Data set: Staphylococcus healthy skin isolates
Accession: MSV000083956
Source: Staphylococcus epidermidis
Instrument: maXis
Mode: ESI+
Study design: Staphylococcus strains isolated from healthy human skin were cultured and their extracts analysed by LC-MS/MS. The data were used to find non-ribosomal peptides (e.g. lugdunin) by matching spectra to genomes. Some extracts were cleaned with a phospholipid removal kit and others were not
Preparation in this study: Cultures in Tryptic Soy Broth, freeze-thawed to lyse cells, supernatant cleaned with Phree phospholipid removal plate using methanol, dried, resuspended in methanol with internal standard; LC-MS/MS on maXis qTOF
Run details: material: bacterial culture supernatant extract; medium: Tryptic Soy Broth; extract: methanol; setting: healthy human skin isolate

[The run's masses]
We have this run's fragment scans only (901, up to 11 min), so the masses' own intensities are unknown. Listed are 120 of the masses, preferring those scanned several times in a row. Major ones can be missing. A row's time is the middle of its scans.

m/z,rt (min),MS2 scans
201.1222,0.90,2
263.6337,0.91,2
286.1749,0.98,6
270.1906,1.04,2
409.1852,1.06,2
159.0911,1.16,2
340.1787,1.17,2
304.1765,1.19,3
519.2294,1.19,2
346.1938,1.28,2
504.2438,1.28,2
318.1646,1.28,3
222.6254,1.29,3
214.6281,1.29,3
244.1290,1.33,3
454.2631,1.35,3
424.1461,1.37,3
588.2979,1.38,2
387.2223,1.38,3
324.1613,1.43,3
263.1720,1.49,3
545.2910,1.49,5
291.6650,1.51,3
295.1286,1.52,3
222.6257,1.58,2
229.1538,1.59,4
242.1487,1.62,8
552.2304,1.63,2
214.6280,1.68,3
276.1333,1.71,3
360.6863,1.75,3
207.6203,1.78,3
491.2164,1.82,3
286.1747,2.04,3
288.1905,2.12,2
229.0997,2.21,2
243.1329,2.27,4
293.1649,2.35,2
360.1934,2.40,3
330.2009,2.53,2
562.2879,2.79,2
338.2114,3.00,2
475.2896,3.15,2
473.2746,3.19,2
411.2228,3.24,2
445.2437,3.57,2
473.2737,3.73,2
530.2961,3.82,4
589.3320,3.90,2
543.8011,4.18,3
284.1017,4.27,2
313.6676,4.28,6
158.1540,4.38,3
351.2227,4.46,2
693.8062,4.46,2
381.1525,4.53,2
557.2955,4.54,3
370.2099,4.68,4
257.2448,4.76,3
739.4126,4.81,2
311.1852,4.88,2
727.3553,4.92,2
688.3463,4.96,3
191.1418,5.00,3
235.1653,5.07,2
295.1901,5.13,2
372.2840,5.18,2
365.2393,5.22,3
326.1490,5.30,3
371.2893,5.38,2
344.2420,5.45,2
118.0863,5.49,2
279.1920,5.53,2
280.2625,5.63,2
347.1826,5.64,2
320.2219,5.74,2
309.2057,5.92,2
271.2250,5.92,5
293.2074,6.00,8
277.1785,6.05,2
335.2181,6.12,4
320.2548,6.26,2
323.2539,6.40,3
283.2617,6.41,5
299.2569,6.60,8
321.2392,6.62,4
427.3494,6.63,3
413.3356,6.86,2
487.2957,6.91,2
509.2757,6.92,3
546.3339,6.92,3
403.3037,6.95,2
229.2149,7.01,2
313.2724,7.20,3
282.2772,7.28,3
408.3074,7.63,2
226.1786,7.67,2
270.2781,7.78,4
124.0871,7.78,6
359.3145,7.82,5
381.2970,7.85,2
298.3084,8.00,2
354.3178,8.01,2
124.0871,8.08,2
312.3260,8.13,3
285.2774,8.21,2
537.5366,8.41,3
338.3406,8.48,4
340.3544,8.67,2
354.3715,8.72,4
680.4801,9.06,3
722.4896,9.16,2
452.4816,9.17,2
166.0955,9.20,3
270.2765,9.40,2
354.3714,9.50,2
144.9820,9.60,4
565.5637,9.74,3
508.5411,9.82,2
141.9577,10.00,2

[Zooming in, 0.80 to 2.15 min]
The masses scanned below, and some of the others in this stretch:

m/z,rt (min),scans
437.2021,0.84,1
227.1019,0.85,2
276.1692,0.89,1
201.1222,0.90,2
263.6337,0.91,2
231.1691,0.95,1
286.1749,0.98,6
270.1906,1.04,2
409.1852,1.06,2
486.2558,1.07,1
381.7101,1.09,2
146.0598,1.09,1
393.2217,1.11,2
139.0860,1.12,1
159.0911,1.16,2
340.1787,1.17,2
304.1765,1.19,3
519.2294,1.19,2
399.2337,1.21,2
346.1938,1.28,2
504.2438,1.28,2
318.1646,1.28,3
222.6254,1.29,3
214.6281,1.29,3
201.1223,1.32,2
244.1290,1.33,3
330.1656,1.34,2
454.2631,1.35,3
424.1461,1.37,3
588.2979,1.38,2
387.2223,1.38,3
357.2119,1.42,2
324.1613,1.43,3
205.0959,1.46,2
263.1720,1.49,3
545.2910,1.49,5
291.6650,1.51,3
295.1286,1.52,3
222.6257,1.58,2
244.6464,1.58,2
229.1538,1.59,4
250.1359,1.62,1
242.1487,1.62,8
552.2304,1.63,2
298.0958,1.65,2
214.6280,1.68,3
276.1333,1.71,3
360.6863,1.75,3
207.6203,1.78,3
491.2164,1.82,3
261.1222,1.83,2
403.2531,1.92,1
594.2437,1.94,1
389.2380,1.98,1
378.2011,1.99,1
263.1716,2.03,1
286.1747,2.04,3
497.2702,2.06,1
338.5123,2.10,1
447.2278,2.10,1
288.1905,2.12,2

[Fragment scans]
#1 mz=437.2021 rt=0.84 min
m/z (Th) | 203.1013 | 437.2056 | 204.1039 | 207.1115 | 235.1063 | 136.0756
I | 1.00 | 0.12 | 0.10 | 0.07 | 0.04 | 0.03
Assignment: C20H29N4O7+; most likely C20H28N4O7 as [M+H]+. No structure assigned. Confidence 0.93. Class: Polypeptides.
Candidates for C20H28N4O7 [M+H]+, with the chance of each:
  CC(N)C(=O)NC(Cc1ccc(O)cc1)C(=O)N1CCCC1C(=O)NC(CO)C(=O)O (in silico), p=0.21
  something else, p=0.79
Peak formulas, by exact mass:
  437.2056 C20H29N4O7+ precursor
  207.1115 C11H15N2O2+
  203.1013 C8H15N2O4+

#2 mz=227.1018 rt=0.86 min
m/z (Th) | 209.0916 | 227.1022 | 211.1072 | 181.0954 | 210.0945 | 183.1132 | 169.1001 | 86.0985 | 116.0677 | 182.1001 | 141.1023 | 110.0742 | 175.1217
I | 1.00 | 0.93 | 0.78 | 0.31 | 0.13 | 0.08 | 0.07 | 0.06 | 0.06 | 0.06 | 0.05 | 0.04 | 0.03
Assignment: Best ion formula, uncertain: C10H15N2O4+. Confidence 0.66.
Candidates for C10H14N2O4 [M+H]+, with the chance of each:
  Cyclo(Pro-Glu), O=C(O)CCC1NC(=O)C2CCCN2C1=O, p=0.35
  something else, p=0.65
Peak formulas, by exact mass:
  227.1022 C10H15N2O4+ precursor
  209.0916 C10H13N2O3+ (H2O lost)
  183.1132 C9H15N2O2+ (CO2 lost)
  181.0954 C9H13N2O2+ (CH2O2 lost)
  141.1023 C7H13N2O+ (C3H2O3 lost)

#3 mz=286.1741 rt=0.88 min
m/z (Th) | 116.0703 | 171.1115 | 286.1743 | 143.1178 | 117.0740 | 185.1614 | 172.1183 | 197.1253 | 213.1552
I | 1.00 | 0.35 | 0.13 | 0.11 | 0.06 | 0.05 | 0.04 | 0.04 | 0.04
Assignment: C13H24N3O4+; most likely C13H23N3O4 as [M+H]+. No structure assigned. Confidence 0.98.
Candidates for C13H23N3O4 [M+H]+, with the chance of each:
  Ala-Val-Pro, CC(N)C(=O)NC(C(=O)N1CCCC1C(=O)O)C(C)C, p=0.05
  CC(C)CC(N)C(=O)NCC(=O)N1CCCC1C(=O)O, p=0.05
  Gly-Leu-Pro, CC(C)CC(NC(=O)CN)C(=O)N1CCCC1C(=O)O, p=0.04
  something else, p=0.86
Peak formulas, by exact mass:
  286.1743 C13H24N3O4+ precursor
  171.1115 C8H15N2O2+
  143.1178 C7H15N2O+
  116.0703 C5H10NO2+

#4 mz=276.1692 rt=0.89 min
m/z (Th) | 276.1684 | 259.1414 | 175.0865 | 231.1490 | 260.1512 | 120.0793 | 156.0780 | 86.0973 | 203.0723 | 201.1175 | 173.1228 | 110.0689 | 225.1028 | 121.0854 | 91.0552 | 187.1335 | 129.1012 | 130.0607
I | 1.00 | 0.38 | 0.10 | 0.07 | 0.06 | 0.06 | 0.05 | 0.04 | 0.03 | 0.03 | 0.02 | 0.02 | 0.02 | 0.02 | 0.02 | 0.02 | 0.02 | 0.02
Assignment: Composition C15H22N3O2+; not identified further. Confidence 1.00. Class: Carboxylic acids and derivatives.
Candidates for C15H21N3O2 [M+H]+, with the chance of each:
  3-(4-aminobutyl)-6-benzylpiperazine-2,5-dione, NCCCCC1NC(=O)C(Cc2ccccc2)NC1=O, p=0.41
  something else, p=0.59
Peak formulas, by exact mass:
  276.1684 C15H22N3O2+ precursor
  259.1414 C15H19N2O2+ (NH3 lost)
  231.1490 C14H19N2O+ (CH3NO lost)
  175.0865 C10H11N2O+
  156.0780 C6H10N3O2+
  129.1012 C6H13N2O+
  120.0793 C8H10N+
  91.0552 C7H7+
  86.0973 C5H12N+

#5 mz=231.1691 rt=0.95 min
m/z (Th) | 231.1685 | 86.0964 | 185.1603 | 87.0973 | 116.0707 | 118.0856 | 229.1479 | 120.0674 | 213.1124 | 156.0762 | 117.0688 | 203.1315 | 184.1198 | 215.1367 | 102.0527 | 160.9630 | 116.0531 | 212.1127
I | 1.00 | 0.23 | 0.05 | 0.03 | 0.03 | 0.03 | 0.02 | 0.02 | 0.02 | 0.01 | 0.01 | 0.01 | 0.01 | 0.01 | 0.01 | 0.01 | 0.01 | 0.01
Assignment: C11H23N2O3+; most likely C11H22N2O3 as [M+H]+. No structure assigned. Confidence 0.93.
Peak formulas, by exact mass:
  231.1685 C11H23N2O3+ precursor
  215.1367 C10H19N2O3+ (CH4 lost)
  118.0856 C5H12NO2+
  117.0688 C9H9+
  116.0707 C5H10NO2+
  86.0964 C5H12N+

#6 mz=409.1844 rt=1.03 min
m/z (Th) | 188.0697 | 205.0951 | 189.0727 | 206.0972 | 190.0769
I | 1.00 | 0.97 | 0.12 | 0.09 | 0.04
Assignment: Composition C22H25N4O4+; not identified further. Confidence 0.99. Class: Indoles and derivatives.
Peak formulas, by exact mass:
  188.0697 C11H10NO2+

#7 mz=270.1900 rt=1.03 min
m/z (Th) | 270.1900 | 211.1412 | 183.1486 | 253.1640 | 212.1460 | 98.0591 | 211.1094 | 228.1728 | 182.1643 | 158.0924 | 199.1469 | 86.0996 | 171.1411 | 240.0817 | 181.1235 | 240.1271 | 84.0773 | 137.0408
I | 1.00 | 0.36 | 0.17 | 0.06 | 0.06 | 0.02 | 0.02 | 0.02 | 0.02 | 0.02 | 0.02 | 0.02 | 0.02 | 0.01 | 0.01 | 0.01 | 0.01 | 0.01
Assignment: C12H24N5O2+; most likely C12H23N5O2 as [M+H]+. No structure assigned. Confidence 0.93.
Candidates for C12H23N5O2 [M+H]+, with the chance of each:
  cyclo(L-Leu-Arg), CC(C)CC1NC(=O)C(CCCNC(=N)N)NC1=O, p=0.36
  CCC(C)C1NC(=O)C(CCCNC(=N)N)NC1=O (in silico), p=0.08
  something else, p=0.56
Peak formulas, by exact mass:
  270.1900 C12H24N5O2+ precursor
  253.1640 C12H21N4O2+ (NH3 lost)
  228.1728 C11H22N3O2+ (CH2N2 lost)
  183.1486 C10H19N2O+ (C2H5N3O lost)
  182.1643 C10H20N3+ (C2H4N2O2 lost)
  158.0924 C6H12N3O2+
  98.0591 C5H8NO+

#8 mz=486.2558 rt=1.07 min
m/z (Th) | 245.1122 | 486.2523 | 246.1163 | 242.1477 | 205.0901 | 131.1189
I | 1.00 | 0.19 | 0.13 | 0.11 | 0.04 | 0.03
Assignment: Composition C21H36N5O8+; not identified further. Confidence 1.00.
Peak formulas, by exact mass:
  486.2523 C21H36N5O8+ precursor
  245.1122 C10H17N2O5+

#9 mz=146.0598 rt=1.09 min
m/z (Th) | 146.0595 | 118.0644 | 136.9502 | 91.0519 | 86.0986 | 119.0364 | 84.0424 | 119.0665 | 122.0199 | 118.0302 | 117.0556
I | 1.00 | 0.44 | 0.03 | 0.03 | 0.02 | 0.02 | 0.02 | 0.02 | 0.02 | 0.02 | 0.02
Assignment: Composition C9H8NO+; not identified further. Confidence 1.00.
Peak formulas, by exact mass:
  146.0595 C9H8NO+ precursor
  118.0644 C8H8N+ (CO lost)

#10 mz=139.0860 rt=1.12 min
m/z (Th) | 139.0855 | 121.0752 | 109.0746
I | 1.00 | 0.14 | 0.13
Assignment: C7H11N2O+; most likely C7H10N2O as [M+H]+. No structure assigned. Confidence 0.95.
Peak formulas, by exact mass:
  139.0855 C7H11N2O+ precursor
  121.0752 C7H9N2+ (H2O lost)
  109.0746 C6H9N2+ (CH2O lost)

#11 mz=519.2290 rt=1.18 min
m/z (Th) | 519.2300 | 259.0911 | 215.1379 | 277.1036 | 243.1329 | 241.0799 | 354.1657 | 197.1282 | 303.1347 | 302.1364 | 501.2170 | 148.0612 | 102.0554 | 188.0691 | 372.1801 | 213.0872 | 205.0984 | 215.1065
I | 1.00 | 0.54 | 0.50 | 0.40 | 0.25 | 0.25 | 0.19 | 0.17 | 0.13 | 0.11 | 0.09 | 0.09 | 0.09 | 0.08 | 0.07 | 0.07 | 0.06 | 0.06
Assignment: C21H35N4O11+; most likely C21H34N4O11 as [M+H]+. No structure assigned. Confidence 0.96. Class: Polypeptides.
Peak formulas, by exact mass:
  519.2300 C21H35N4O11+ precursor
  501.2170 C21H33N4O10+ (H2O lost)
  354.1657 C16H24N3O6+
  302.1364 C12H20N3O6+
  243.1329 C11H19N2O4+
  215.1379 C10H19N2O3+
  215.1065 C14H15O2+
  213.0872 C9H13N2O4+
  205.0984 C11H13N2O2+
  197.1282 C10H17N2O2+
  188.0691 C11H10NO2+
  148.0612 C5H10NO4+
  102.0554 C4H8NO2+

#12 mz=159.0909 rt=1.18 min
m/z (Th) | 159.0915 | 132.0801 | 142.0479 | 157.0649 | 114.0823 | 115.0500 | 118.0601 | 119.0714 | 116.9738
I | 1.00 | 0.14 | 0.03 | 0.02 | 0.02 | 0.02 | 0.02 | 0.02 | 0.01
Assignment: C10H11N2+; most likely C10H10N2 as [M+H]+. No structure assigned. Confidence 0.93.
Candidates for C10H10N2 [M+H]+, with the chance of each:
  6-methyl-5,7-dihydrocyclopenta[b]pyridine-6-carbonitrile, CC1(C#N)Cc2cccnc2C1, p=0.12
  1,2,3,4-tetrahydroisoquinoline-4-carbonitrile, N#CC1CNCc2ccccc21, p=0.04
  4-(isocyanomethylidene)-1,5,6,7-tetrahydroindole, [C-]#[N+]C=C1CCCc2[nH]ccc21, p=0.04
  something else, p=0.80
Peak formulas, by exact mass:
  159.0915 C10H11N2+ precursor
  132.0801 C9H10N+ (HCN lost)

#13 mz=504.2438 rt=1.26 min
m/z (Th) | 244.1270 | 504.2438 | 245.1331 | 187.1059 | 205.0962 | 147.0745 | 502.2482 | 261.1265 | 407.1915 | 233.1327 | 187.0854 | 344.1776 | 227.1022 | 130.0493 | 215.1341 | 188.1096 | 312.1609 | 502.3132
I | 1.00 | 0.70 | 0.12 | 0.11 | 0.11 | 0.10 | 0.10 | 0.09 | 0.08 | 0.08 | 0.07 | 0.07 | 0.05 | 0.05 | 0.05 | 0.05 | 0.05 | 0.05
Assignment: C24H34N5O7+; most likely C24H33N5O7 as [M+H]+. No structure assigned. Confidence 0.91.
Candidates for C24H33N5O7 [M+H]+, with the chance of each:
  NC(=O)CCC(NC(=O)C1CCCN1C(=O)C(Cc1ccc(O)cc1)NC(=O)C1CCCN1)C(=O)O (in silico), p=0.16
  NC(=O)CCC(NC(=O)C1CCCN1C(=O)C1CCCN1C(=O)C(N)Cc1ccc(O)cc1)C(=O)O (in silico), p=0.03
  something else, p=0.81
Peak formulas, by exact mass:
  504.2438 C24H34N5O7+ precursor
  407.1915 C19H27N4O6+ (C5H7NO lost)
  312.1609 C19H22NO3+
  261.1265 C19H17O+
  233.1327 C18H17+
  227.1022 C10H15N2O4+
  205.0962 C11H13N2O2+
  187.0854 C11H11N2O+
  130.0493 C5H8NO3+

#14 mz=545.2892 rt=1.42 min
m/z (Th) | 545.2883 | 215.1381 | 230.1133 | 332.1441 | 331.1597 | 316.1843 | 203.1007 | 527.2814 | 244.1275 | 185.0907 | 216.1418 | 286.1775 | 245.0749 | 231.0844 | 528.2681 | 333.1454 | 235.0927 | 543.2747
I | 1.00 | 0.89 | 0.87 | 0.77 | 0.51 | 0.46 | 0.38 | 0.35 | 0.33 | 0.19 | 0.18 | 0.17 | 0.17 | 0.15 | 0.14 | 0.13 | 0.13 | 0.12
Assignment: C23H41N6O9+; most likely C23H40N6O9 as [M+H]+. No structure assigned. Confidence 0.95.
Candidates for C23H40N6O9 [M+H]+, with the chance of each:
  CC(C)C(NC(=O)C1CCCN1C(=O)C(NC(=O)C(CCC(N)=O)NC(=O)C(N)C(C)O)C(C)O)C(=O)O (in silico), p=0.11
  CCC(C)C(N)C(=O)NC(C(=O)NC(C(=O)NC(CC(N)=O)C(=O)N1CCCC1C(=O)O)C(C)O)C(C)O, p=0.09
  something else, p=0.80
Peak formulas, by exact mass:
  545.2883 C23H41N6O9+ precursor
  528.2681 C23H38N5O9+ (NH3 lost)
  527.2814 C23H39N6O8+ (H2O lost)
  230.1133 C9H16N3O4+
  215.1381 C10H19N2O3+
  185.0907 C8H13N2O3+

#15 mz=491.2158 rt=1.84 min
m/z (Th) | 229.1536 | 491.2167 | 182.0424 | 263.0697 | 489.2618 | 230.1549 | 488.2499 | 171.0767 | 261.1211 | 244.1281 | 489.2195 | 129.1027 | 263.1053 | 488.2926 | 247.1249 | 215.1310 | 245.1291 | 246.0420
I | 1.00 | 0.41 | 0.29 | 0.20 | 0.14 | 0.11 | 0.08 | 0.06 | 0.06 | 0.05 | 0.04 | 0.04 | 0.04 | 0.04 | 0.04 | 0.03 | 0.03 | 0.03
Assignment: C20H35N4O8S+; most likely C20H34N4O8S as [M+H]+. No structure assigned. Confidence 0.93. Class: Polypeptides.
Candidates for C20H34N4O8S [M+H]+, with the chance of each:
  CC(C)CC(NC(=O)C1CCCN1C(=O)C(CC(=O)O)NC(=O)C(N)CCS(C)=O)C(=O)O (in silico), p=0.06
  CCC(C)C(NC(=O)C1CCCN1C(=O)C(CCS(C)=O)NC(=O)C(N)CC(=O)O)C(=O)O (in silico), p=0.05
  something else, p=0.89
Peak formulas, by exact mass:
  491.2167 C20H35N4O8S+ precursor
  244.1281 C10H18N3O4+
  229.1536 C11H21N2O3+
  171.0767 C7H11N2O3+
  129.1027 C6H13N2O+

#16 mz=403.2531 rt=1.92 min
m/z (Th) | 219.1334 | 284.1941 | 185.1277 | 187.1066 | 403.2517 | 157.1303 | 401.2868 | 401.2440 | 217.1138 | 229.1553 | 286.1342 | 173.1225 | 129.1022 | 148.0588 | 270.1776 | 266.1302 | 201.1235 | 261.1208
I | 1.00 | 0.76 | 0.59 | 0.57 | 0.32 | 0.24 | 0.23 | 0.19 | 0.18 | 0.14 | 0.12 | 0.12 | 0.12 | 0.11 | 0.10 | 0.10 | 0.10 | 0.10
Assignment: C18H35N4O6+; most likely C18H34N4O6 as [M+H]+. No structure assigned. Confidence 0.94.
Peak formulas, by exact mass:
  403.2517 C18H35N4O6+ precursor
  284.1941 C14H26N3O3+
  270.1776 C13H24N3O3+
  261.1208 C9H17N4O5+
  229.1553 C11H21N2O3+
  219.1334 C9H19N2O4+
  201.1235 C9H17N2O3+
  187.1066 C8H15N2O3+
  185.1277 C9H17N2O2+
  129.1022 C6H13N2O+

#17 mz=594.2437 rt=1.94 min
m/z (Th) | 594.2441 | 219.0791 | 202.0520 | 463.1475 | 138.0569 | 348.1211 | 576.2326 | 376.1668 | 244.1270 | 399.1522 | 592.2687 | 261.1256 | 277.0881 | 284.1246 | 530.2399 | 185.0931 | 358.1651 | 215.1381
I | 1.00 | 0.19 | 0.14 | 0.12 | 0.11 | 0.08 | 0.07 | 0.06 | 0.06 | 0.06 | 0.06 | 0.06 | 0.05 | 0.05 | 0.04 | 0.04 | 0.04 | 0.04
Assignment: C23H40N5O11S+; most likely C23H39N5O11S as [M+H]+. No structure assigned. This scan alone may not settle the call. Confidence 0.86.
Peak formulas, by exact mass:
  594.2441 C23H40N5O11S+ precursor
  576.2326 C23H38N5O10S+ (H2O lost)
  215.1381 C10H19N2O3+
  202.0520 C8H12NO3S+
  185.0931 C8H13N2O3+

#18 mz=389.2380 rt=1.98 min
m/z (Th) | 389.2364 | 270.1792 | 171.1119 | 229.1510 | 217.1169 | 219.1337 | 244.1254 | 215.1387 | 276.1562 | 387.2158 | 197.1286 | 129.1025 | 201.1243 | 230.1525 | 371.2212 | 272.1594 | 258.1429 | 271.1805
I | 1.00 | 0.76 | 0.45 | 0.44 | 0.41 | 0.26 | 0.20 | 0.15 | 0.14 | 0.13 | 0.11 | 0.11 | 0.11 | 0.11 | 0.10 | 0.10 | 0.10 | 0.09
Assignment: C17H33N4O6+; most likely C17H32N4O6 as [M+H]+. No structure assigned. Confidence 0.98.
Candidates for C17H32N4O6 [M+H]+, with the chance of each:
  CC(N)C(=O)NC(C(=O)NC(C(=O)NC(C(=O)O)C(C)O)C(C)C)C(C)C, p=0.06
  CC(C)CC(N)C(=O)NCC(=O)NC(C(=O)NC(C(=O)O)C(C)O)C(C)C (in silico), p=0.04
  something else, p=0.90
Peak formulas, by exact mass:
  389.2364 C17H33N4O6+ precursor
  272.1594 C12H22N3O4+
  270.1792 C13H24N3O3+
  258.1429 C11H20N3O4+
  219.1337 C9H19N2O4+
  217.1169 C9H17N2O4+
  215.1387 C10H19N2O3+
  201.1243 C9H17N2O3+
  197.1286 C10H17N2O2+
  171.1119 C8H15N2O2+
  129.1025 C6H13N2O+

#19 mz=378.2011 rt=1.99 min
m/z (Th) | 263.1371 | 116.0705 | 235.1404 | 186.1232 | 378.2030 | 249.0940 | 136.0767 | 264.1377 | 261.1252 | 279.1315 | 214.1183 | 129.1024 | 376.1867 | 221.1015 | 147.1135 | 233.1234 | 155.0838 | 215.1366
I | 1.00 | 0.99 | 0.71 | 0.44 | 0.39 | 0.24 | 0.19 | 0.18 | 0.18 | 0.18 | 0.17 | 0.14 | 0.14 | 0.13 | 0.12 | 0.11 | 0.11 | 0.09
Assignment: Best ion formula, uncertain: C19H28N3O5+. This scan alone may not settle the call. Confidence 0.72.
Candidates for C19H27N3O5 [M+H]+, with the chance of each:
  Tyr-Val-Pro, CC(C)C(NC(=O)C(N)Cc1ccc(O)cc1)C(=O)N1CCCC1C(=O)O, p=0.13
  Val-Tyr-Pro, CC(C)C(N)C(=O)NC(Cc1ccc(O)cc1)C(=O)N1CCCC1C(=O)O, p=0.12
  something else, p=0.75
Peak formulas, by exact mass:
  378.2030 C19H28N3O5+ precursor
  279.1315 C14H19N2O4+ (C5H9NO lost)
  263.1371 C14H19N2O3+
  215.1366 C10H19N2O3+
  214.1183 C9H16N3O3+
  186.1232 C8H16N3O2+
  155.0838 C12H11+
  147.1135 C6H15N2O2+
  136.0767 C8H10NO+
  129.1024 C6H13N2O+
  116.0705 C5H10NO2+

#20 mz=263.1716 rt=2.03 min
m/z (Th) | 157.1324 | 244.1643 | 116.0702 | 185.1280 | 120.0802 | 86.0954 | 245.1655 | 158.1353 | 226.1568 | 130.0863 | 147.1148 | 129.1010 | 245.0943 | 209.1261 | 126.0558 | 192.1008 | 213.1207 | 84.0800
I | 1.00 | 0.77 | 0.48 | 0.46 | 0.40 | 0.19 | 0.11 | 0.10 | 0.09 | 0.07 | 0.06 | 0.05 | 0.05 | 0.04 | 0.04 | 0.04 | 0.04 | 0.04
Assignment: Small ions: 116.0702 C5H10NO2+, 86.0954 C5H12N+. Commonly read as 86.0954 (leucine or isoleucine immonium), though other structures fit. No confident formula. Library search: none.

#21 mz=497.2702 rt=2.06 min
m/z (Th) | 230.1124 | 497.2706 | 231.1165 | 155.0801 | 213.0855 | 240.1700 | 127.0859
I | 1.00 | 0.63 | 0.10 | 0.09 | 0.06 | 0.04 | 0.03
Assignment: Tentatively CCC(C)C(NC(=O)C1CCCN1C(=O)CN)C(=O)N1CCCC1C(=O)NC(CC(N)=O)C(=O)O or a related isomer (C22H36N6O7, [M+H]+). Confidence 0.52.
Peak formulas, by exact mass:
  497.2706 C22H37N6O7+ precursor
  230.1124 C9H16N3O4+

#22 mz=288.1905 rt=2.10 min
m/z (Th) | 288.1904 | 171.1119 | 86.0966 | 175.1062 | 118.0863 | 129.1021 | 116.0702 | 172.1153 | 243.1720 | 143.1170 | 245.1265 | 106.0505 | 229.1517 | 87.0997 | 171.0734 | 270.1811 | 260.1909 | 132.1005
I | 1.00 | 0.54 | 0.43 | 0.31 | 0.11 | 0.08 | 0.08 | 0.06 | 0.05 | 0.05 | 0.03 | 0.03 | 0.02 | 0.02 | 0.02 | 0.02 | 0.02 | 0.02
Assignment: C13H26N3O4+; most likely C13H25N3O4 as [M+H]+. No structure assigned. Confidence 0.98.
Candidates for C13H25N3O4 [M+H]+, with the chance of each:
  Ile-Gly-Val, CCC(C)C(N)C(=O)NCC(=O)NC(C(=O)O)C(C)C, p=0.05
  Leu-Gly-Val, CC(C)CC(N)C(=O)NCC(=O)NC(C(=O)O)C(C)C, p=0.05
  something else, p=0.90
Peak formulas, by exact mass:
  288.1904 C13H26N3O4+ precursor
  243.1720 C12H23N2O3+ (CH3NO lost)
  229.1517 C11H21N2O3+ (C2H5NO lost)
  175.1062 C7H15N2O3+
  171.1119 C8H15N2O2+
  143.1170 C7H15N2O+
  129.1021 C6H13N2O+
  118.0863 C5H12NO2+
  116.0702 C5H10NO2+
  106.0505 C3H8NO3+
  86.0966 C5H12N+

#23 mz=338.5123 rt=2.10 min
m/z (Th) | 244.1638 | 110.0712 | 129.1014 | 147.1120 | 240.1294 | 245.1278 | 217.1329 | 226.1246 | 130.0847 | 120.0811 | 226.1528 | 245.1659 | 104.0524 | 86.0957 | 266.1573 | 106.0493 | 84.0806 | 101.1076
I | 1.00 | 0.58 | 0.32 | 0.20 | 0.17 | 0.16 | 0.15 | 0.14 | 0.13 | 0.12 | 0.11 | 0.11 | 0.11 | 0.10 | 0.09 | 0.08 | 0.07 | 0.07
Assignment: Small ions: 106.0493 C3H8NO3+, 101.1076 C5H13N2+, 86.0957 C5H12N+, 84.0806 C5H10N+. No confident formula. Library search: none.

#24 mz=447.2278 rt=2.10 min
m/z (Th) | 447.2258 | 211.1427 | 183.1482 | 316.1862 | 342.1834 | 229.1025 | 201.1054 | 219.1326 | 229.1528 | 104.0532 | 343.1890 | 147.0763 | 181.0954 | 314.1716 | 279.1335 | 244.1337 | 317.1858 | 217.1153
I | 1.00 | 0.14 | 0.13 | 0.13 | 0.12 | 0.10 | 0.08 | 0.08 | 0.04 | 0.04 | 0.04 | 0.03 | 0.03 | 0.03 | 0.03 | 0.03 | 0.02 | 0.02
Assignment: C19H35N4O6S+; most likely C19H34N4O6S as [M+H]+. No structure assigned. Confidence 0.96.
Candidates for C19H34N4O6S [M+H]+, with the chance of each:
  CSCCC(N)C(=O)N1CCCC1C(=O)NC(CC(C)C)C(=O)NC(CO)C(=O)O (in silico), p=0.06
  CCC(C)C(NC(=O)C1CCCN1C(=O)C(N)CCSC)C(=O)NC(CO)C(=O)O (in silico), p=0.05
  something else, p=0.89
Peak formulas, by exact mass:
  447.2258 C19H35N4O6S+ precursor
  279.1335 C14H19N2O4+
  229.1528 C11H21N2O3+
  219.1326 C9H19N2O4+
  211.1427 C11H19N2O2+
  201.1054 C9H17N2OS+
  183.1482 C10H19N2O+
  181.0954 C9H13N2O2+
  147.0763 C5H11N2O3+
  104.0532 C4H10NS+

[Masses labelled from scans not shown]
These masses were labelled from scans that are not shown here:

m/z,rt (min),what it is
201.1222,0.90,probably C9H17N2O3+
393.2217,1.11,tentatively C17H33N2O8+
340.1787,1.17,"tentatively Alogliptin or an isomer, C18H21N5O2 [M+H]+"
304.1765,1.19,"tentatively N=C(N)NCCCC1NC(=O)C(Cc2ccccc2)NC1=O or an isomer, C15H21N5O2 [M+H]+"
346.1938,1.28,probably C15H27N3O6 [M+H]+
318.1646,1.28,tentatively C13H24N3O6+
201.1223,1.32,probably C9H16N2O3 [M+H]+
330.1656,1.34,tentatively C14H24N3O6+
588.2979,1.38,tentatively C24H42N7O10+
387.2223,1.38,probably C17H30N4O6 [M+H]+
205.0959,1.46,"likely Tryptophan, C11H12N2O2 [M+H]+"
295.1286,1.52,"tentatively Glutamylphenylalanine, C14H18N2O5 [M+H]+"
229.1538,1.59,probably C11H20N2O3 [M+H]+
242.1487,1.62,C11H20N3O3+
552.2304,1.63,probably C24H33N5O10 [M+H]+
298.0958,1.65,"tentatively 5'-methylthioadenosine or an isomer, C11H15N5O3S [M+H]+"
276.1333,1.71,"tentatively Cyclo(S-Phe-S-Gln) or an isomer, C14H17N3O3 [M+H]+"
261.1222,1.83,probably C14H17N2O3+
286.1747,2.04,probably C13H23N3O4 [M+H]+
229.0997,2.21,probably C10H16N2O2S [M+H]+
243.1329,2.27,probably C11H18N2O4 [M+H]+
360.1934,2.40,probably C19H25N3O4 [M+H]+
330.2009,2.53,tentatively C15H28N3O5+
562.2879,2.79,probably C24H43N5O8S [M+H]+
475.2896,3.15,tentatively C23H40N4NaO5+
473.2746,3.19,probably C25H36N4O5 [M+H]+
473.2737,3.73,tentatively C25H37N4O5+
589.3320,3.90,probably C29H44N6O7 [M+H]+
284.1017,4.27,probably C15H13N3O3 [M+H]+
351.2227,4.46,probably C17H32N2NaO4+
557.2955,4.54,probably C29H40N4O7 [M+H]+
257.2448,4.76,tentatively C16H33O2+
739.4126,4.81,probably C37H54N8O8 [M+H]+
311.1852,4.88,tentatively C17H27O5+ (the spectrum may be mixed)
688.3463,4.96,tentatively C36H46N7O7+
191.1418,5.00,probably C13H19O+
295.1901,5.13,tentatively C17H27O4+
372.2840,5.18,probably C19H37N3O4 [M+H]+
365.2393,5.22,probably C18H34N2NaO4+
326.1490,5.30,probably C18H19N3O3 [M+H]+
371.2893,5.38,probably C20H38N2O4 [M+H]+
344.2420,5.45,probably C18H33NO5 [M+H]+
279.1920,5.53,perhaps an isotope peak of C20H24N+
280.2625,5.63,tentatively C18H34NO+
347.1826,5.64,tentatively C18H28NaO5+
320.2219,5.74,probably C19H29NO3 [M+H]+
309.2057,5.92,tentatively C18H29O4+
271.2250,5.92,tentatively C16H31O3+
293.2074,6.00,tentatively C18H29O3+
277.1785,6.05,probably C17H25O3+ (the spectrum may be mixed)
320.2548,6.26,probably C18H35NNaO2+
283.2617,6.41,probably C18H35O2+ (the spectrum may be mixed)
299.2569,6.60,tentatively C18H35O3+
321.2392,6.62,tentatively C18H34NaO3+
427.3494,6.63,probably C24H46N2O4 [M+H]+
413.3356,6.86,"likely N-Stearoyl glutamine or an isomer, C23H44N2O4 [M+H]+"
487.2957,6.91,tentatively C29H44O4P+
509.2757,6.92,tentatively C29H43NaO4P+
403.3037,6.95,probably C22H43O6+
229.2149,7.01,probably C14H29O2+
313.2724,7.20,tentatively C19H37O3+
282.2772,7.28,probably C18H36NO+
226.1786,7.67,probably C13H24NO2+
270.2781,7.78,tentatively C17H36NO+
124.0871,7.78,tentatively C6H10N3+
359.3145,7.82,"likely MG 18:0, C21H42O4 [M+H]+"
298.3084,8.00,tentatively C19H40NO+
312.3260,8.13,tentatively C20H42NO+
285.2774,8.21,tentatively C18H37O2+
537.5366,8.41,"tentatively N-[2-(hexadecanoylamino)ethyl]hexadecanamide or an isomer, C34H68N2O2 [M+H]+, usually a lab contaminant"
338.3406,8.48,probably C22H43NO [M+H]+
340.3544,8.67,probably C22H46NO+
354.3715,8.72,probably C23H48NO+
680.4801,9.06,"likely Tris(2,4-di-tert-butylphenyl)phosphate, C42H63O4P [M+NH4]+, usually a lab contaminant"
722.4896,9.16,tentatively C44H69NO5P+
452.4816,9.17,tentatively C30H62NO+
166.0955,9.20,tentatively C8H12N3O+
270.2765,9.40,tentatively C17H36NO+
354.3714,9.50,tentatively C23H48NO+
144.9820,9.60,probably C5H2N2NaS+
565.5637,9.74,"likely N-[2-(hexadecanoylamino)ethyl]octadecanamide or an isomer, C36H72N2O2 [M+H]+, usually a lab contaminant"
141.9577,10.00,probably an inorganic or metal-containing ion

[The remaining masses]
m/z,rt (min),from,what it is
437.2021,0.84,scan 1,probably C20H28N4O7 [M+H]+
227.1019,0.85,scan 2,tentatively C10H15N2O4+
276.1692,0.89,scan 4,C15H22N3O2+
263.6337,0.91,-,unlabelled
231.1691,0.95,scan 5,probably C11H22N2O3 [M+H]+
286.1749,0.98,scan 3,probably C13H23N3O4 [M+H]+
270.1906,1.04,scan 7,probably C12H23N5O2 [M+H]+
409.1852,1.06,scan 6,C22H25N4O4+
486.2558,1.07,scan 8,C21H36N5O8+
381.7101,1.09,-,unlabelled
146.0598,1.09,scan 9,C9H8NO+
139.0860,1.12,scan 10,probably C7H10N2O [M+H]+
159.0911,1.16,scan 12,probably C10H10N2 [M+H]+
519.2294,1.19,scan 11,probably C21H34N4O11 [M+H]+
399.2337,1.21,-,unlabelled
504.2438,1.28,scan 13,probably C24H33N5O7 [M+H]+
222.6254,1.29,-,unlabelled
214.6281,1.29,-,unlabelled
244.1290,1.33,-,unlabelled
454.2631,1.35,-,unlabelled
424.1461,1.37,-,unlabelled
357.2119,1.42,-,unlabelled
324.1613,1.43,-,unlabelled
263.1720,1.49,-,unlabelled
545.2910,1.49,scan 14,probably C23H40N6O9 [M+H]+
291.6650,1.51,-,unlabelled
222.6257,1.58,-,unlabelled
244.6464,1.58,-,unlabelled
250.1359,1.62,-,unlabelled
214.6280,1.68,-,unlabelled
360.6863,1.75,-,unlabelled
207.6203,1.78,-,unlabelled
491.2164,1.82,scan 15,probably C20H34N4O8S [M+H]+
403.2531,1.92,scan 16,probably C18H34N4O6 [M+H]+
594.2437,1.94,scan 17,probably C23H39N5O11S [M+H]+
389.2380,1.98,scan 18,probably C17H32N4O6 [M+H]+
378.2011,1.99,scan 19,tentatively C19H28N3O5+
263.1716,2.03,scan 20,unlabelled
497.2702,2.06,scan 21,"tentatively CCC(C)C(NC(=O)C1CCCN1C(=O)CN)C(=O)N1CCCC1C(=O)NC(CC(N)=O)C(=O)O or an isomer, C22H36N6O7 [M+H]+"
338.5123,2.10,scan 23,unlabelled
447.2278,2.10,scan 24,probably C19H34N4O6S [M+H]+
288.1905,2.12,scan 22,probably C13H25N3O4 [M+H]+
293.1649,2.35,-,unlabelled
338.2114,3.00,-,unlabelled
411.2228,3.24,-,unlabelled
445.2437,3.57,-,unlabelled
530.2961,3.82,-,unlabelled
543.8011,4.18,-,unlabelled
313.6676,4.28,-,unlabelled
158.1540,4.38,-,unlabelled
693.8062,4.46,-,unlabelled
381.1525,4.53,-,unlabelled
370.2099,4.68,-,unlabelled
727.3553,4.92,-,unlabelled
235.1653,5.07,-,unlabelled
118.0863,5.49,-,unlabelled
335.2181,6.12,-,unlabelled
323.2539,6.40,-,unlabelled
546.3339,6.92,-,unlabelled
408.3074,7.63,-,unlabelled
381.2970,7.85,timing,probably [M+Na]+ of the molecule that gives 359.3145 (likely MG 18:0)
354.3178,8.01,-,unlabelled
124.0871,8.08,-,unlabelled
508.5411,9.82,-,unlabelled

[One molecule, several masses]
- At 7.82 min, 2 masses probably come from one molecule, likely MG 18:0 (C21H42O4): 359.3145 [M+H]+ and 381.2970 [M+Na]+.